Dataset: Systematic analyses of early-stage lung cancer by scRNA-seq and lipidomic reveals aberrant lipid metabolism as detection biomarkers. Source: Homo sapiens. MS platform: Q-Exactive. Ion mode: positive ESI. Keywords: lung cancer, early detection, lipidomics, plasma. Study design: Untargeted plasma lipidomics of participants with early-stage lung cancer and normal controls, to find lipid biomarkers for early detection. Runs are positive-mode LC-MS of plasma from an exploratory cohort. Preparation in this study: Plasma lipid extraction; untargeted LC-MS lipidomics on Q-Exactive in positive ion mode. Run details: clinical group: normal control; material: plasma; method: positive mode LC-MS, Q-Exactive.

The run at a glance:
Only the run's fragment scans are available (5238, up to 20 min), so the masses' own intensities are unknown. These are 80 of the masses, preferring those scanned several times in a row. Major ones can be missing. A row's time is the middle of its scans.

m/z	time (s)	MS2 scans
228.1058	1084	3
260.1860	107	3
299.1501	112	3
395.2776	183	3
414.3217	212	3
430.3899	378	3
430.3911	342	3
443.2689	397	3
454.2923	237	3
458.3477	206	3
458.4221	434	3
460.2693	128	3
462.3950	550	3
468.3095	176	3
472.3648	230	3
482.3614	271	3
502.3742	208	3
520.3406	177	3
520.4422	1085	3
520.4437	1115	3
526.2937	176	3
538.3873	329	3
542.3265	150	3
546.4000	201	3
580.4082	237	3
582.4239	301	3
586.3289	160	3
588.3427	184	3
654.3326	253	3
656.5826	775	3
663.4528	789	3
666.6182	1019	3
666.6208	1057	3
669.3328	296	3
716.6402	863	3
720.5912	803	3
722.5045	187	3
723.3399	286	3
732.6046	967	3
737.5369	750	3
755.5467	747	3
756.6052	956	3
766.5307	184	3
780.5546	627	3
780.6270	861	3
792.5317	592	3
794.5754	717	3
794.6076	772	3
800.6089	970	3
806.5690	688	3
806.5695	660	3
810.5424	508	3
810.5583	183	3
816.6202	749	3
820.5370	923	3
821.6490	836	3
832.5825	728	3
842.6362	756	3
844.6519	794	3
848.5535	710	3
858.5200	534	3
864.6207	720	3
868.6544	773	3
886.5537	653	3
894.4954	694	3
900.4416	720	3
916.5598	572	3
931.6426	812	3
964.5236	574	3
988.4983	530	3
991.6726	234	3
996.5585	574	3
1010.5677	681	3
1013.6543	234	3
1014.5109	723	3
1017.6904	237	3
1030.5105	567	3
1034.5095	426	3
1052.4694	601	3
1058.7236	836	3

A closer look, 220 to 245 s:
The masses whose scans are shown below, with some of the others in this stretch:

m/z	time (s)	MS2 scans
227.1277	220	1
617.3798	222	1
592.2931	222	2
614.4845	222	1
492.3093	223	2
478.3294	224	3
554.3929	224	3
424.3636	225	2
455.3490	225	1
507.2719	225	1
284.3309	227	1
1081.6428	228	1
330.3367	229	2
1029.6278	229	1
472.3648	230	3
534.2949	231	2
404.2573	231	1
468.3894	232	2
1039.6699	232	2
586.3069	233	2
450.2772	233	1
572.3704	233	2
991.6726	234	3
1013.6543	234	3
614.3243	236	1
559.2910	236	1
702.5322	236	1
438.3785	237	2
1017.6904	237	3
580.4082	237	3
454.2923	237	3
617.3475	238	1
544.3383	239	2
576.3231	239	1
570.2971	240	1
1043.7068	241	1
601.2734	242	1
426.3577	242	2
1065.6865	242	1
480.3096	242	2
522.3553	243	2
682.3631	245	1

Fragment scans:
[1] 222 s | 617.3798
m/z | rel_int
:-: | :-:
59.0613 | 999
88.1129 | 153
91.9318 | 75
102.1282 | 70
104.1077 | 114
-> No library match. No confident formula. Low-mass fragments fit 104.1077 C5H14NO+, 102.1282 C6H16N+, 88.1129 C5H14N+, 59.0613 C2H7N2+.

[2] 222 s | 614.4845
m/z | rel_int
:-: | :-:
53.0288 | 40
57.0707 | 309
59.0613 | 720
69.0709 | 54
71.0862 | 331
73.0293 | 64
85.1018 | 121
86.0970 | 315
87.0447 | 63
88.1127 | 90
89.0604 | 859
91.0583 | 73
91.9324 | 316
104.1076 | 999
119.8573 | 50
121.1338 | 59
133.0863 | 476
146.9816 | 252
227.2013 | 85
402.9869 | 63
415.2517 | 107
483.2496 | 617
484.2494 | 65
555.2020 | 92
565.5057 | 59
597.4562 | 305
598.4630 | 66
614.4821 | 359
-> The ion is C31H68NO10+. Estimated probability 0.93. Class: Organooxygen compounds.
Peak assignments: 614.4821 = C31H68NO10+ precursor; 597.4562 = C31H65O10+ loss of NH3; 227.2013 = C14H27O2+; 133.0863 = C6H13O3+; 89.0604 = C4H9O2+; 87.0447 = C4H7O2+; 85.1018 = C6H13+; 73.0293 = C3H5O2+; 71.0862 = C5H11+; 69.0709 = C5H9+; 57.0707 = C4H9+

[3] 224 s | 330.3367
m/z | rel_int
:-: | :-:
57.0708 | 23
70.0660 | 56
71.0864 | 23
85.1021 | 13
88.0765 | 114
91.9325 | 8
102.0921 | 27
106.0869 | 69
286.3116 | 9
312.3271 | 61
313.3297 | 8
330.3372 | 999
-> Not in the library, but it fragments like Lauryldiethanolamine (CCCCCCCCCCCCN(CCO)CCO) offset by +56.0626 = +C4H8. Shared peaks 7, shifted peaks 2. That gives C20H43NO2 ([M+H]+). Most simply C4H8 more (longer chain), position undetermined. Treat the relationship as a lead only.
Peak assignments: 330.3372 = C20H44NO2+ precursor; 312.3271 = C20H42NO+ loss of H2O; 286.3116 = C18H40NO+ loss of C2H4O; 106.0869 = C4H12NO2+; 102.0921 = C5H12NO+; 88.0765 = C4H10NO+; 85.1021 = C6H13+; 71.0864 = C5H11+; 70.0660 = C4H8N+; 57.0708 = C4H9+

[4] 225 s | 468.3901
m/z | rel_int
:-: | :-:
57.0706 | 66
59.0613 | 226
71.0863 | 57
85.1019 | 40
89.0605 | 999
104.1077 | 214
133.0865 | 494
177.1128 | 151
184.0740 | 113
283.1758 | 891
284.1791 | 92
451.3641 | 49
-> The ion is C24H54NO7+. Estimated probability 0.98. Class: Organooxygen compounds.
Peak assignments: 451.3641 = C24H51O7+ loss of NH3; 283.1758 = C12H27O7+; 85.1019 = C6H13+; 71.0863 = C5H11+; 57.0706 = C4H9+

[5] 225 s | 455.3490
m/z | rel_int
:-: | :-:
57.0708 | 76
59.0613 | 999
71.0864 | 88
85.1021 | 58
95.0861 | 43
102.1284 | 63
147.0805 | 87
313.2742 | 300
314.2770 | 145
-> Ion formula probably C25H47N2O5+. Another ion of the same compound would help confirm this. Estimated probability 0.86.
Peak assignments: 313.2742 = C19H37O3+; 147.0805 = C10H11O+; 102.1284 = C6H16N+; 95.0861 = C7H11+; 85.1021 = C6H13+; 71.0864 = C5H11+; 59.0613 = C2H7N2+; 57.0708 = C4H9+

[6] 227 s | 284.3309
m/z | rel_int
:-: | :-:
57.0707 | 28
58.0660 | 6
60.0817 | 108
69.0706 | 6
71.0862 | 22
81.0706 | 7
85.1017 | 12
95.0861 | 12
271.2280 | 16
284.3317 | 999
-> C19H42N+; most likely C19H42N as [M]+. No structure assigned. Estimated probability 0.98.
Structure candidates for C19H42N [M]+, most likely first: cetrimonium, CCCCCCCCCCCCCCCC[N+](C)(C)C 0.17; something else 0.83
Peak assignments: 284.3317 = C19H42N+ precursor; 85.1017 = C6H13+; 71.0862 = C5H11+; 69.0706 = C5H9+; 60.0817 = C3H10N+; 58.0660 = C3H8N+; 57.0707 = C4H9+

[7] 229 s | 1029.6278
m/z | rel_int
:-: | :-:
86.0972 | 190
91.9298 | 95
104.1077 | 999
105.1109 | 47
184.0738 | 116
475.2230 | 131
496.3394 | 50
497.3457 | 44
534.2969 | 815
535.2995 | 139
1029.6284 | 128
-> The ion is C48H100KN2O14P2+. Another ion of the same compound would help confirm this. Estimated probability 0.90.
Peak assignments: 1029.6284 = C48H100KN2O14P2+ precursor; 104.1077 = C5H14NO+; 86.0972 = C5H12N+

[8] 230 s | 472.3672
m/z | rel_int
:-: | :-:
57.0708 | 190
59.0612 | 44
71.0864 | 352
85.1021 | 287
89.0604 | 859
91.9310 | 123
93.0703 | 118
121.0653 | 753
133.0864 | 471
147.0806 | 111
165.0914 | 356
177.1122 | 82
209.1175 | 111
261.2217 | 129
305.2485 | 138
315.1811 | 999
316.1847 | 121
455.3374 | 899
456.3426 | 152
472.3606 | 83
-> C26H50NO6+; most likely C26H46O6 as [M+NH4]+. No structure assigned. Estimated probability 0.98.
Structure candidates for C26H46O6 [M+NH4]+, most likely first: CCCCCCCC(C)(C)c1ccc(OCCOCCOCCOCCOCCO)cc1 (in silico) 0.07; CCCCCCCCCCc1ccc(OCCOCCOCCOCCOCCO)cc1 (in silico) 0.06; something else 0.87
Peak assignments: 472.3606 = C26H50NO6+ precursor; 455.3374 = C26H47O6+ loss of NH3; 315.1811 = C16H27O6+; 209.1175 = C12H17O3+; 165.0914 = C10H13O2+; 147.0806 = C10H11O+; 121.0653 = C8H9O+; 93.0703 = C7H9+; 85.1021 = C6H13+; 71.0864 = C5H11+; 57.0708 = C4H9+

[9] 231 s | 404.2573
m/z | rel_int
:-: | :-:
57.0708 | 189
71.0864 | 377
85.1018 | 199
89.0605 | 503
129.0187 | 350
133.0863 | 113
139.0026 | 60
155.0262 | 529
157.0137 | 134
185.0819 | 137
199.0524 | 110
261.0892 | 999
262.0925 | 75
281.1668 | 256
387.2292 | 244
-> C21H39ClNO4+; most likely C21H35ClO4 as [M+NH4]+. No structure assigned. Estimated probability 0.94.
Structure candidates for C21H35ClO4 [M+NH4]+, most likely first: 2-[2-[2-(2-chloro-4-nonylphenoxy)ethoxy]ethoxy]ethanol, CCCCCCCCCc1ccc(OCCOCCOCCO)c(Cl)c1 0.08; CCCCCCC(C)(C)c1ccc(OCCOCCOCCO)c(Cl)c1 (in silico) 0.08; something else 0.84
Peak assignments: 387.2292 = C21H36ClO4+ loss of NH3; 261.0892 = C12H18ClO4+; 199.0524 = C10H12ClO2+; 185.0819 = C9H13O4+; 155.0262 = C8H8ClO+; 129.0187 = C5H5O4+; 85.1018 = C6H13+; 71.0864 = C5H11+; 57.0708 = C4H9+

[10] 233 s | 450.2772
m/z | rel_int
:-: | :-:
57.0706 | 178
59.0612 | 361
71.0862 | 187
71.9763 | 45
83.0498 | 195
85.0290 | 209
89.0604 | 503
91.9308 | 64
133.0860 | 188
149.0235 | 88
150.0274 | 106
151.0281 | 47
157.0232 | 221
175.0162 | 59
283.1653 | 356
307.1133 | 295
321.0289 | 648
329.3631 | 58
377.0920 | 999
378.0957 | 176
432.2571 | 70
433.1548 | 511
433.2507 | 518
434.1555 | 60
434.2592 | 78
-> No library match. No confident formula. Precursor loses NH3 to 433.2507. Low-mass fragments fit 89.0604 C4H9O2+, 85.0290 C4H5O2+, 71.0862 C5H11+, 59.0612 C2H7N2+, 57.0706 C4H9+.

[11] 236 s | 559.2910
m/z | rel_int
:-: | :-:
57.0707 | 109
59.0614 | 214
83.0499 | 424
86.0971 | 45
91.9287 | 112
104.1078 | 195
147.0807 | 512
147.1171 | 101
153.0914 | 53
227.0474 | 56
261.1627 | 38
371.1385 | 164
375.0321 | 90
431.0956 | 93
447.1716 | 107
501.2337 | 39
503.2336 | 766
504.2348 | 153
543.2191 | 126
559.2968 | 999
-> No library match. No confident formula. Precursor loses C4H8 to 503.2336. Low-mass fragments fit 104.1078 C5H14NO+, 86.0971 C5H12N+, 59.0614 C2H7N2+, 57.0707 C4H9+.

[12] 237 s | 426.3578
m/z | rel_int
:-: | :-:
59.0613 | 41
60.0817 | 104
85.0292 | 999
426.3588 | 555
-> The ion is C25H48NO4+. Estimated probability 1.00. Class: Fatty Acyls.
Peak assignments: 426.3588 = C25H48NO4+ precursor; 85.0292 = C4H5O2+; 60.0817 = C3H10N+

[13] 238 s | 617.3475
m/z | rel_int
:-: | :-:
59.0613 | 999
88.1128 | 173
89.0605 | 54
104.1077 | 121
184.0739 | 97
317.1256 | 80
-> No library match. No confident formula. Low-mass fragments fit 104.1077 C5H14NO+, 89.0605 C4H9O2+, 88.1128 C5H14N+, 59.0613 C2H7N2+.

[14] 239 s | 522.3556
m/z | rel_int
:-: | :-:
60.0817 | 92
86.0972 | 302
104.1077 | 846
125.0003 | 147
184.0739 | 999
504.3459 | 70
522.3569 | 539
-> Lipid: LPC 18:1 (C26H52NO7P, [M+H]+).
Peak assignments: 522.3569 = C26H53NO7P+ precursor; 504.3459 = C26H51NO6P+ loss of H2O; 184.0739 = C5H15NO4P+; 125.0003 = C2H6O4P+; 104.1077 = C5H14NO+; 86.0972 = C5H12N+; 60.0817 = C3H10N+

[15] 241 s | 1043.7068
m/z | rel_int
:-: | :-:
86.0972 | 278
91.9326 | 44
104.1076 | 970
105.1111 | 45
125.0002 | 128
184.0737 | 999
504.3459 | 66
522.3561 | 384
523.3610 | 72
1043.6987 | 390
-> Elutes with scan 14, and the two masses fit one molecule, C26H52NO7P, as [M+H]+ there and [2M+H]+ here. That would make the ion C52H105N2O14P2+.
Peak assignments: 1043.6987 = C52H105N2O14P2+ precursor; 184.0737 = C5H15NO4P+; 104.1076 = C5H14NO+; 86.0972 = C5H12N+

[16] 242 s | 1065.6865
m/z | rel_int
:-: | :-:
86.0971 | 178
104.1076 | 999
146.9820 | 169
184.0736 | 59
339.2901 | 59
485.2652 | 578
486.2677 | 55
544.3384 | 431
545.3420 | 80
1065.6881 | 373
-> Comes out with scan 14, and together they fit one molecule, C26H52NO7P, as [M+H]+ there and [2M+Na]+ here. That would make the ion C52H104N2NaO14P2+.
Peak assignments: 1065.6881 = C52H104N2NaO14P2+ precursor; 104.1076 = C5H14NO+; 86.0971 = C5H12N+

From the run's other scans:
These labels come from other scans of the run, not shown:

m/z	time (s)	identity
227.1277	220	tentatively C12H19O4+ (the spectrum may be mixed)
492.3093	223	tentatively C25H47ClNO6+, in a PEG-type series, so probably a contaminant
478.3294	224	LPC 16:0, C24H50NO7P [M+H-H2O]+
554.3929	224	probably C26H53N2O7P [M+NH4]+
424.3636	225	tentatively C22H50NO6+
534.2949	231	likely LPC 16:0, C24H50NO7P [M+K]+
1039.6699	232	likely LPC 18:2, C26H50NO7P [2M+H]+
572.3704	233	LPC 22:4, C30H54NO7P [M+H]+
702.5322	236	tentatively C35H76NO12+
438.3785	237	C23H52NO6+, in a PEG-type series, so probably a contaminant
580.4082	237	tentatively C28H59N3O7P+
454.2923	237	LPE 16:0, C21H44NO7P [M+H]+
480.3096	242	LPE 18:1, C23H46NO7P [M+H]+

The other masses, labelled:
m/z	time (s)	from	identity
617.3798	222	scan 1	unassigned
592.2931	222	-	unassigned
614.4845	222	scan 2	C31H68NO10+
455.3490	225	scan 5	tentatively C25H47N2O5+
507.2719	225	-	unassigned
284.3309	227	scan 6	probably C19H42N [M]+
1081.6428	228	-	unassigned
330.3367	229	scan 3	probably C20H43NO2 [M+H]+
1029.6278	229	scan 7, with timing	probably [2M+K]+ of the molecule that gives 534.2949 (likely LPC 16:0)
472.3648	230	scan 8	probably C26H46O6 [M+NH4]+
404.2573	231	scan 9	probably C21H35ClO4 [M+NH4]+
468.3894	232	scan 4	C24H54NO7+
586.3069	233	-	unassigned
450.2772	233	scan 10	unassigned
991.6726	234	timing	probably [2M+H]+ of the molecule that gives 534.2949 (likely LPC 16:0)
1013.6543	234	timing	probably [2M+Na]+ of the molecule that gives 534.2949 (likely LPC 16:0)
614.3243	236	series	probably a PEG-type polymer or detergent, in a series with steps of C2H4O
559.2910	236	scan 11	unassigned
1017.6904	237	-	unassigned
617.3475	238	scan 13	unassigned
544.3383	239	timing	probably [M+Na]+ of the molecule that gives 522.3553 (LPC 18:1)
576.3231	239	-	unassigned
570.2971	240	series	probably a PEG-type polymer or detergent, in a series with steps of C2H4O
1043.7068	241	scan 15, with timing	probably [2M+H]+ of the molecule that gives 522.3553 (LPC 18:1)
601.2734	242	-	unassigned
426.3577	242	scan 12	C25H48NO4+
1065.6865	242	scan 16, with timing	probably [2M+Na]+ of the molecule that gives 522.3553 (LPC 18:1)
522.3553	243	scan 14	LPC 18:1, C26H52NO7P [M+H]+
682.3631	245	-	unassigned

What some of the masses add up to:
- At 231 s, 4 masses probably come from one molecule, likely LPC 16:0 (C24H50NO7P): 534.2949 [M+K]+, 991.6726 [2M+H]+, 1013.6543 [2M+Na]+ and 1029.6278 [2M+K]+.
- At 243 s, 4 masses probably come from one molecule, LPC 18:1 (C26H52NO7P): 522.3553 [M+H]+, 544.3383 [M+Na]+, 1043.7068 [2M+H]+ and 1065.6865 [2M+Na]+.